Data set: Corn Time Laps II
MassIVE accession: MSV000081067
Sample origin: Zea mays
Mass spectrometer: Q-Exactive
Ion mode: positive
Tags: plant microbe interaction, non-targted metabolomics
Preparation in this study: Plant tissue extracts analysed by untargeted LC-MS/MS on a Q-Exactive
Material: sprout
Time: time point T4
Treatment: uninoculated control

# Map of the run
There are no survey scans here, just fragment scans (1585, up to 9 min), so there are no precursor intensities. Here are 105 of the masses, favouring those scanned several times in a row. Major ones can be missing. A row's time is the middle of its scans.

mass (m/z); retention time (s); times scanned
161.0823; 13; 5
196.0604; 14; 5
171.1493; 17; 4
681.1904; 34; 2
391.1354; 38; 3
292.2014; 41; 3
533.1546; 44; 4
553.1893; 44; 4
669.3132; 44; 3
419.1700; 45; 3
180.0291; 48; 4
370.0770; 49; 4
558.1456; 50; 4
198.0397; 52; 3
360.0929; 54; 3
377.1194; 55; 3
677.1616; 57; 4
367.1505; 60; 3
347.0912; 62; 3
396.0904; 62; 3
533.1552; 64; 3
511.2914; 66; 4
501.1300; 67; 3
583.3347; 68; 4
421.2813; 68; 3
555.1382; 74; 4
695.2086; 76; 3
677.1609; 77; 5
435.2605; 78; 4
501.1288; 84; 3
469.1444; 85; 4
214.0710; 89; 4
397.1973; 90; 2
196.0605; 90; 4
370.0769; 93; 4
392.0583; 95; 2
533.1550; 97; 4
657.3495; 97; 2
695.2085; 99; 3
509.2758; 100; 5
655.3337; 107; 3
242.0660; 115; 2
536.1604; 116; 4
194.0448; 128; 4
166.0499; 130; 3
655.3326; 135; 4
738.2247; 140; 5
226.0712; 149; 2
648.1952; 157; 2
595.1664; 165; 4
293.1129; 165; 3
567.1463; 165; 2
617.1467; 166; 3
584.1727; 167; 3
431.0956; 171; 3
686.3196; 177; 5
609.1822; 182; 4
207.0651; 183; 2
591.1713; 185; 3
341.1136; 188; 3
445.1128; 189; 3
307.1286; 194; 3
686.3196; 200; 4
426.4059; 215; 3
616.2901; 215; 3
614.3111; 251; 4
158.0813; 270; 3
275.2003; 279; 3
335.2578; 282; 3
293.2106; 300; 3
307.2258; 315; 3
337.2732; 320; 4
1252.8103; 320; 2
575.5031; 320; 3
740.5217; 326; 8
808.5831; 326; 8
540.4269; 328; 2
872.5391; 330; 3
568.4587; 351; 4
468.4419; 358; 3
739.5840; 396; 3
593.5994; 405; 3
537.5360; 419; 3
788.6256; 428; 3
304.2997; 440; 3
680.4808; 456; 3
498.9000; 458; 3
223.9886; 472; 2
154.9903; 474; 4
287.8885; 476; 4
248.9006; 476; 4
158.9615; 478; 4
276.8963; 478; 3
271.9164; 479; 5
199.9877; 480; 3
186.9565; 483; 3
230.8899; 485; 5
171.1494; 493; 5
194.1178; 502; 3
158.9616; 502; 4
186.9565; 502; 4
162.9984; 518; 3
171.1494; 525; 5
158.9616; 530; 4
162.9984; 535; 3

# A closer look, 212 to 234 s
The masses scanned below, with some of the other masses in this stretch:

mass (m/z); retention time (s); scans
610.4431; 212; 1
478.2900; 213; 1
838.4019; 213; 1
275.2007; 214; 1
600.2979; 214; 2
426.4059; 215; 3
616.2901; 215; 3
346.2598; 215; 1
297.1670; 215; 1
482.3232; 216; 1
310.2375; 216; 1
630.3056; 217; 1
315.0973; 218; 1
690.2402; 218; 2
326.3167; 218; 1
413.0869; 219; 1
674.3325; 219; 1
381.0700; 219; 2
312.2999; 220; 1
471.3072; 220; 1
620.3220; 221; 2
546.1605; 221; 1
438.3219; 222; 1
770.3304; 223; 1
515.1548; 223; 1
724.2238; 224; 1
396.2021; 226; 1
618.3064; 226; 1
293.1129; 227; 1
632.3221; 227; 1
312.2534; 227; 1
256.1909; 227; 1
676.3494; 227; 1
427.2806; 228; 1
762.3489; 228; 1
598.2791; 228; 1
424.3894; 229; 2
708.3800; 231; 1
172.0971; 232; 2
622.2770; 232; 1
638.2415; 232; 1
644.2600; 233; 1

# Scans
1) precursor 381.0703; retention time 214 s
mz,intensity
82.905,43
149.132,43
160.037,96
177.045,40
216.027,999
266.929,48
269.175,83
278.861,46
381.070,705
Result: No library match. Ranked ion formulas (unconfirmed): C12H18N2O10P+ 0.30.

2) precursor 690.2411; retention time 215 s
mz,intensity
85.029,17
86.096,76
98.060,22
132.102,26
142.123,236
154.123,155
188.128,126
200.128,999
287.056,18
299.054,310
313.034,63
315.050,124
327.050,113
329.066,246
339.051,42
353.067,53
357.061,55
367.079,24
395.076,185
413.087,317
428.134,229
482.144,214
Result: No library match. Ranked ion formulas (unconfirmed): C33H40NO15+ 0.20. Small ions: 154.123 C9H16NO+, 142.123 C8H16NO+, 86.096 C5H12N+.

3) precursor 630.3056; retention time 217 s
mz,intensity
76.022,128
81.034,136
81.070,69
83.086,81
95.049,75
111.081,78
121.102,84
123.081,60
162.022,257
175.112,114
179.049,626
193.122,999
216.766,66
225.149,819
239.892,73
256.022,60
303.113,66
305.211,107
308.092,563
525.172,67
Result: Best ion formula, uncertain: C29H48N3O10S+. Confidence 0.81.
Assigned peaks:
- m/z 305.211 C19H29O3+
- m/z 303.113 C19H15N2O2+
- m/z 225.149 C13H21O3+
- m/z 193.122 C12H17O2+
- m/z 175.112 C12H15O+
- m/z 162.022 C5H8NO3S+
- m/z 123.081 C8H11O+
- m/z 121.102 C9H13+
- m/z 111.081 C7H11O+
- m/z 95.049 C6H7O+
- m/z 83.086 C6H11+
- m/z 81.070 C6H9+
- m/z 81.034 C5H5O+
- m/z 76.022 C2H6NS+

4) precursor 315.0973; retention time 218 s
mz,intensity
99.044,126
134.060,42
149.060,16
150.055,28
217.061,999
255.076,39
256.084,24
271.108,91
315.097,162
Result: Formula C16H14N2O5 ([M+H]+), rings plus double bonds: 11. No structure assigned.
Assigned peaks:
- m/z 315.097 precursor
- m/z 271.108 C15H15N2O3+ (CO2 lost)
- m/z 217.061 C11H9N2O3+ (C5H6O2 lost)
- m/z 134.060 C8H8NO+
- m/z 99.044 C5H7O2+

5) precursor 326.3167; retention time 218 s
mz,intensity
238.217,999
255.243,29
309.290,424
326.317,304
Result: Likely formula C19H39N3O ([M+H]+, ion C19H40N3O+). Confidence 0.98. Likely class: Carboximidic acids and derivatives.
Assigned peaks:
- m/z 326.317 precursor
- m/z 309.290 C19H37N2O+ (NH3 lost)
- m/z 238.217 C15H28NO+ (C4H12N2 lost)

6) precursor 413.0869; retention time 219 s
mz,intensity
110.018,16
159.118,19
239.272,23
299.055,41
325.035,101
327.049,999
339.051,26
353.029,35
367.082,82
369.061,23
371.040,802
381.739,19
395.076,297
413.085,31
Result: Composition C21H17O9+; not identified further. Confidence 0.95.
Assigned peaks:
- m/z 413.085 precursor
- m/z 395.076 C21H15O8+ (H2O lost)
- m/z 371.040 C18H11O9+ (C3H6 lost)
- m/z 367.082 C20H15O7+ (CH2O2 lost)
- m/z 327.049 C17H11O7+ (C4H6O2 lost)
- m/z 325.035 C17H9O7+ (C4H8O2 lost)
- m/z 299.055 C16H11O6+

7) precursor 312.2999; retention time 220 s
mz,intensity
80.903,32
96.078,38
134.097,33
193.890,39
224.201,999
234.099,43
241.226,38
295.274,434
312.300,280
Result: Best ion formula, uncertain: C18H38N3O+. Confidence 0.70.
Assigned peaks:
- m/z 312.300 precursor
- m/z 295.274 C18H35N2O+ (NH3 lost)
- m/z 224.201 C14H26NO+ (C4H12N2 lost)

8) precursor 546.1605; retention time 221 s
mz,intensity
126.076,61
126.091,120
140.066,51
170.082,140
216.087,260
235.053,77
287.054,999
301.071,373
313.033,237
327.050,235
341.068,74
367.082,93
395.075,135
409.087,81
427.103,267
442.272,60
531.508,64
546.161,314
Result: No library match. Formula: undetermined. Small ions: 170.082 C8H12NO3+, 126.091 C7H12NO+.

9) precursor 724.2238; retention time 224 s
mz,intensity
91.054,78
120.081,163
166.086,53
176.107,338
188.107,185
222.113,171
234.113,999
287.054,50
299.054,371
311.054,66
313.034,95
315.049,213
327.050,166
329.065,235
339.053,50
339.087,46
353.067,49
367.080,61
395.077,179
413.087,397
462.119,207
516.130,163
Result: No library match. Ranked ion formulas (unconfirmed): C36H38NO15+ 0.46. Small ions: 120.081 C8H10N+, 91.054 C7H7+. Possible markers: 120.081 (phenylalanine immonium).

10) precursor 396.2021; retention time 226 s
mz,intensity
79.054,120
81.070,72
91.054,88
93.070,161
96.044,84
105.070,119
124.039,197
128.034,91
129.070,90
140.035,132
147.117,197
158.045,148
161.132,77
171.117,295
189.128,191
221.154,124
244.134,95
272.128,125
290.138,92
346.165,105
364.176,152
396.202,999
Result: Formula C20H29NO7 ([M+H]+), rings plus double bonds: 7. No structure assigned.
Assigned peaks:
- m/z 396.202 precursor
- m/z 364.176 C19H26NO6+ (CH4O lost)
- m/z 346.165 C19H24NO5+
- m/z 290.138 C16H20NO4+
- m/z 244.134 C15H18NO2+
- m/z 221.154 C14H21O2+
- m/z 189.128 C13H17O+
- m/z 171.117 C13H15+
- m/z 161.132 C12H17+
- m/z 158.045 C6H8NO4+
- m/z 147.117 C11H15+
- m/z 140.035 C6H6NO3+
- m/z 129.070 C10H9+
- m/z 128.034 C5H6NO3+
- m/z 124.039 C6H6NO2+
- m/z 105.070 C8H9+
- m/z 96.044 C5H6NO+
- m/z 93.070 C7H9+
- m/z 91.054 C7H7+
- m/z 81.070 C6H9+
- m/z 79.054 C6H7+

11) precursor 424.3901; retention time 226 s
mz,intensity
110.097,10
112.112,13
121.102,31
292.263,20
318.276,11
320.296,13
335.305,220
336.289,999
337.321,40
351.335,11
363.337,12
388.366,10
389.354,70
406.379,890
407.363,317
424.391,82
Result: Likely formula C25H49N3O2 ([M+H]+, ion C25H50N3O2+). Confidence 0.89.
Assigned peaks:
- m/z 424.391 precursor
- m/z 407.363 C25H47N2O2+ (NH3 lost)
- m/z 406.379 C25H48N3O+ (H2O lost)
- m/z 389.354 C25H45N2O+ (H2O + NH3 lost)
- m/z 336.289 C21H38NO2+ (C4H12N2 lost)
- m/z 335.305 C21H39N2O+ (C4H11NO lost)

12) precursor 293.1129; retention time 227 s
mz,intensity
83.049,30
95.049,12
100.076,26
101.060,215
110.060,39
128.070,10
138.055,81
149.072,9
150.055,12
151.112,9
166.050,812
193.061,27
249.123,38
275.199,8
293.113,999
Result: C14H17N2O5+ fits the precursor's mass; [M+H]+ of C14H16N2O5. Structure not assigned.
Assigned peaks:
- m/z 293.113 precursor
- m/z 249.123 C13H17N2O3+ (CO2 lost)
- m/z 166.050 C8H8NO3+
- m/z 138.055 C7H8NO2+
- m/z 110.060 C6H8NO+
- m/z 101.060 C5H9O2+

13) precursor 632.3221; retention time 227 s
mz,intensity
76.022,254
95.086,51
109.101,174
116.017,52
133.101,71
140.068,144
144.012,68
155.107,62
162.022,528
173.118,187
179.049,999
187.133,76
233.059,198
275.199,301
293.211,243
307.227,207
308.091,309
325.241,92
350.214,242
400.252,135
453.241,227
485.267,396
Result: Likely formula C29H49N3O10S ([M+H]+, ion C29H50N3O10S+). Confidence 0.80. Likely class: Carboxylic acids and derivatives.
Assigned peaks:
- m/z 485.267 C24H41N2O6S+
- m/z 453.241 C23H37N2O5S+
- m/z 400.252 C21H38NO4S+
- m/z 350.214 C20H32NO2S+
- m/z 307.227 C19H31O3+
- m/z 293.211 C18H29O3+
- m/z 275.199 C16H25N3O+•
- m/z 187.133 C10H19O3+
- m/z 173.118 C9H17O3+
- m/z 162.022 C5H8NO3S+
- m/z 155.107 C9H15O2+
- m/z 144.012 C5H6NO2S+
- m/z 133.101 C10H13+
- m/z 116.017 C4H6NOS+
- m/z 109.101 C8H13+
- m/z 95.086 C7H11+
- m/z 76.022 C2H6NS+

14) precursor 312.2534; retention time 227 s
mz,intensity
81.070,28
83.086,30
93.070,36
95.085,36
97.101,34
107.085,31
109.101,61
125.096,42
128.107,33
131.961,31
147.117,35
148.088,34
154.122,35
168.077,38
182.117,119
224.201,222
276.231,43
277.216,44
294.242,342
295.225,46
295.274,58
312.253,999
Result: Composition C18H34NO3+; not identified further. This scan alone may not settle the call. Confidence 0.97.
Assigned peaks:
- m/z 312.253 precursor
- m/z 294.242 C18H32NO2+ (H2O lost)
- m/z 277.216 C18H29O2+ (H2O + NH3 lost)
- m/z 276.231 C18H30NO+ (2 H2O lost)
- m/z 224.201 C14H26NO+ (C4H8O2 lost)
- m/z 182.117 C10H16NO2+
- m/z 168.077 C9H12O3+•
- m/z 154.122 C9H16NO+
- m/z 147.117 C11H15+
- m/z 128.107 C7H14NO+
- m/z 125.096 C8H13O+
- m/z 109.101 C8H13+
- m/z 107.085 C8H11+
- m/z 97.101 C7H13+
- m/z 95.085 C7H11+
- m/z 93.070 C7H9+
- m/z 83.086 C6H11+
- m/z 81.070 C6H9+

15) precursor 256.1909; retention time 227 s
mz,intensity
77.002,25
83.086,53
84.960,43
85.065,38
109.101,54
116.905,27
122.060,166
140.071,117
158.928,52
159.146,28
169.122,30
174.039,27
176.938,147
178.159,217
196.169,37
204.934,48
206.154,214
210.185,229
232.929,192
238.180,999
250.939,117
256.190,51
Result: Likely formula C14H25NO3 ([M+H]+, ion C14H26NO3+). Confidence 0.90.
Assigned peaks:
- m/z 256.190 precursor
- m/z 238.180 C14H24NO2+ (H2O lost)
- m/z 210.185 C13H24NO+ (CH2O2 lost)
- m/z 206.154 C13H20NO+
- m/z 178.159 C12H20N+ (C2H6O3 lost)
- m/z 140.071 C7H10NO2+
- m/z 122.060 C7H8NO+
- m/z 109.101 C8H13+
- m/z 83.086 C6H11+

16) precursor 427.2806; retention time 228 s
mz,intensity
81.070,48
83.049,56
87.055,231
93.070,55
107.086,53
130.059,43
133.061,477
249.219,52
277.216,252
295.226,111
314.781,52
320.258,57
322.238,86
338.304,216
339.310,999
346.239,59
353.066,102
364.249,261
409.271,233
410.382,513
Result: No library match. Formula: undetermined. Neutral losses: H2O to 409.271. Small ions: 107.086 C8H11+, 93.070 C7H9+, 87.055 C3H7N2O+, 83.049 C5H7O+.

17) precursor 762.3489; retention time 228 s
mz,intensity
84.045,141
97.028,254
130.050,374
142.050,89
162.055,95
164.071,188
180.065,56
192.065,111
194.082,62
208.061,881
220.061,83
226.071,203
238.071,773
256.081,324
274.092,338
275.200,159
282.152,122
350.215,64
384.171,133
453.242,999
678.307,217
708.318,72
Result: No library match. Formula: undetermined. Small ions: 142.050 C6H8NO3+, 130.050 C5H8NO3+, 97.028 C5H5O2+, 84.045 C4H6NO+.

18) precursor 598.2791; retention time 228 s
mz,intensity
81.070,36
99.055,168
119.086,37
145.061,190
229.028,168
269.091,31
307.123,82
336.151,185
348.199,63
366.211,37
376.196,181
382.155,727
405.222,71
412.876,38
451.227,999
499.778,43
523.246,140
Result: Best ion formula, uncertain: C28H44N3O9S+. Another ion of the same compound would help confirm this. Confidence 0.51.
Assigned peaks:
- m/z 523.246 C26H39N2O7S+ (C2H5NO2 lost)
- m/z 451.227 C23H35N2O5S+
- m/z 382.155 C15H28NO8S+
- m/z 376.196 C17H30NO8+
- m/z 348.199 C20H30NO2S+
- m/z 336.151 C17H24N2O3S+•
- m/z 307.123 C22H15N2+
- m/z 145.061 C5H9N2O3+
- m/z 99.055 C4H7N2O+

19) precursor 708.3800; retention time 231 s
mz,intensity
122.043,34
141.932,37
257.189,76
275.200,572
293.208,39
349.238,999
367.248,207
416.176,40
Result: Likely formula C33H54O15 ([M+NH4]+, ion C33H58NO15+). Confidence 0.99. Likely class: Fatty Acyls.
Assigned peaks:
- m/z 367.248 C21H35O5+
- m/z 349.238 C21H33O4+
- m/z 275.200 C18H27O2+
- m/z 257.189 C18H25O+
Candidates for C33H54O15 [M+NH4]+, with the chance of each:
- CCC=CCC1C(=O)C=CC1CCCCCCCC(=O)OC(CO)COC1OC(COC2OC(CO)C(O)C(O)C2O)C(O)C(O)C1O (0.11)
- CCC=CCC1C(=O)C=CC1CCCCCCCC(=O)OCC(O)COC1OC(COC2OC(CO)C(O)C(O)C2O)C(O)C(O)C1O (in silico) (0.04)
- not listed (0.85)

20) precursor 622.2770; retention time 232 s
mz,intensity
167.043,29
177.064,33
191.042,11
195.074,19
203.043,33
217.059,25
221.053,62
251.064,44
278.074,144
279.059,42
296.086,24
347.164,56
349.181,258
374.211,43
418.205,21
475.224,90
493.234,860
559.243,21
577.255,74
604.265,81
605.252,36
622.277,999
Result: Likely formula C28H45N3O9S ([M+Na]+, ion C28H45N3NaO9S+). Confidence 0.86. Likely class: Carboxylic acids and derivatives.
Assigned peaks:
- m/z 622.277 precursor
- m/z 605.252 C28H42N2NaO9S+ (NH3 lost)
- m/z 604.265 C28H43N3NaO8S+ (H2O lost)
- m/z 577.255 C27H42N2NaO8S+ (CH3NO lost)
- m/z 493.234 C23H38N2NaO6S+
- m/z 475.224 C23H36N2NaO5S+
- m/z 349.181 C18H30NaO3S+
- m/z 347.164 C15H27N2O5S+
- m/z 221.053 C8H10N2NaO4+

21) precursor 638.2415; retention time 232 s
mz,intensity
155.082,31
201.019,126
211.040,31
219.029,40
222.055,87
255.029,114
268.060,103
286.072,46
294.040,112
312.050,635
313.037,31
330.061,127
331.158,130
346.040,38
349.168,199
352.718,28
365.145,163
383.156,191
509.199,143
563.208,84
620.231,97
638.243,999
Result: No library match. Ranked ion formulas (unconfirmed): C31H38F2NO11+ 0.70; C25H40N3O16+ 0.30. If right, neutral C31H37F2NO11, [M+H]+. Under C31H38F2NO11+: peaks explained: 620.231 C31H36F2NO10+, 563.208 C29H33F2O9+, 383.156 C15H27O11+, 349.168 C13H27F2O8+, 346.040 C12H12NO11+, 312.050 C16H10NO6+, 268.060 C15H10NO4+, 222.055 C14H8NO2+, 219.029 C11H7O5+. Neutral losses: H2O to 620.231, C2H5NO2 to 563.208, C5H7NO3 to 509.199.

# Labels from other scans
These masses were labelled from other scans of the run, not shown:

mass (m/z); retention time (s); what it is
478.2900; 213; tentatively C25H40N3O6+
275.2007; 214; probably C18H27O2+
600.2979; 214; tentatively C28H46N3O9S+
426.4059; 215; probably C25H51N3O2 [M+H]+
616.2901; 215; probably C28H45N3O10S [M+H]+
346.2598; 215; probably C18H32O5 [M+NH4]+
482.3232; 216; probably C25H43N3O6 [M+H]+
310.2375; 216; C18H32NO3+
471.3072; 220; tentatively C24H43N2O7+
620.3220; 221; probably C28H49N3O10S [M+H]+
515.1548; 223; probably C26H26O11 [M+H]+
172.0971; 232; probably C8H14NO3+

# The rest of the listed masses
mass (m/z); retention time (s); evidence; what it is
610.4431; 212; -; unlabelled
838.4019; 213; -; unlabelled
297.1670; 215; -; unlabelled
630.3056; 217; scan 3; tentatively C29H48N3O10S+
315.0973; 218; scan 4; probably C16H14N2O5 [M+H]+
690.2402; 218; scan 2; unlabelled
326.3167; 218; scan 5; probably C19H39N3O [M+H]+
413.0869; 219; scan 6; C21H17O9+
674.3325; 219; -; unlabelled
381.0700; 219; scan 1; unlabelled
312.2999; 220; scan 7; tentatively C18H38N3O+
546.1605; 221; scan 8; unlabelled
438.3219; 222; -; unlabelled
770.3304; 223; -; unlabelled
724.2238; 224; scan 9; unlabelled
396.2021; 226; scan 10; probably C20H29NO7 [M+H]+
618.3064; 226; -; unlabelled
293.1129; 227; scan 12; probably C14H16N2O5 [M+H]+
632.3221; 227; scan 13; probably C29H49N3O10S [M+H]+
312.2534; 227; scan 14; probably C18H34NO3+
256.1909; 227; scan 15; probably C14H25NO3 [M+H]+
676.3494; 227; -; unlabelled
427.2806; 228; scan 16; unlabelled
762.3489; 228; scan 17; unlabelled
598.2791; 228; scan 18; tentatively C28H44N3O9S+
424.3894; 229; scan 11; probably C25H49N3O2 [M+H]+
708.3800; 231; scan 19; probably C33H54O15 [M+NH4]+
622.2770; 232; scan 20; probably C28H45N3O9S [M+Na]+
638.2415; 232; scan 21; unlabelled
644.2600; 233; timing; probably [M+2Na-H]+ of the molecule that gives 622.2770 (C28H45N3O9S)

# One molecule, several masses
- At 232 s, 2 masses probably come from one molecule, C28H45N3O9S: 622.2770 [M+Na]+ and 644.2600 [M+2Na-H]+.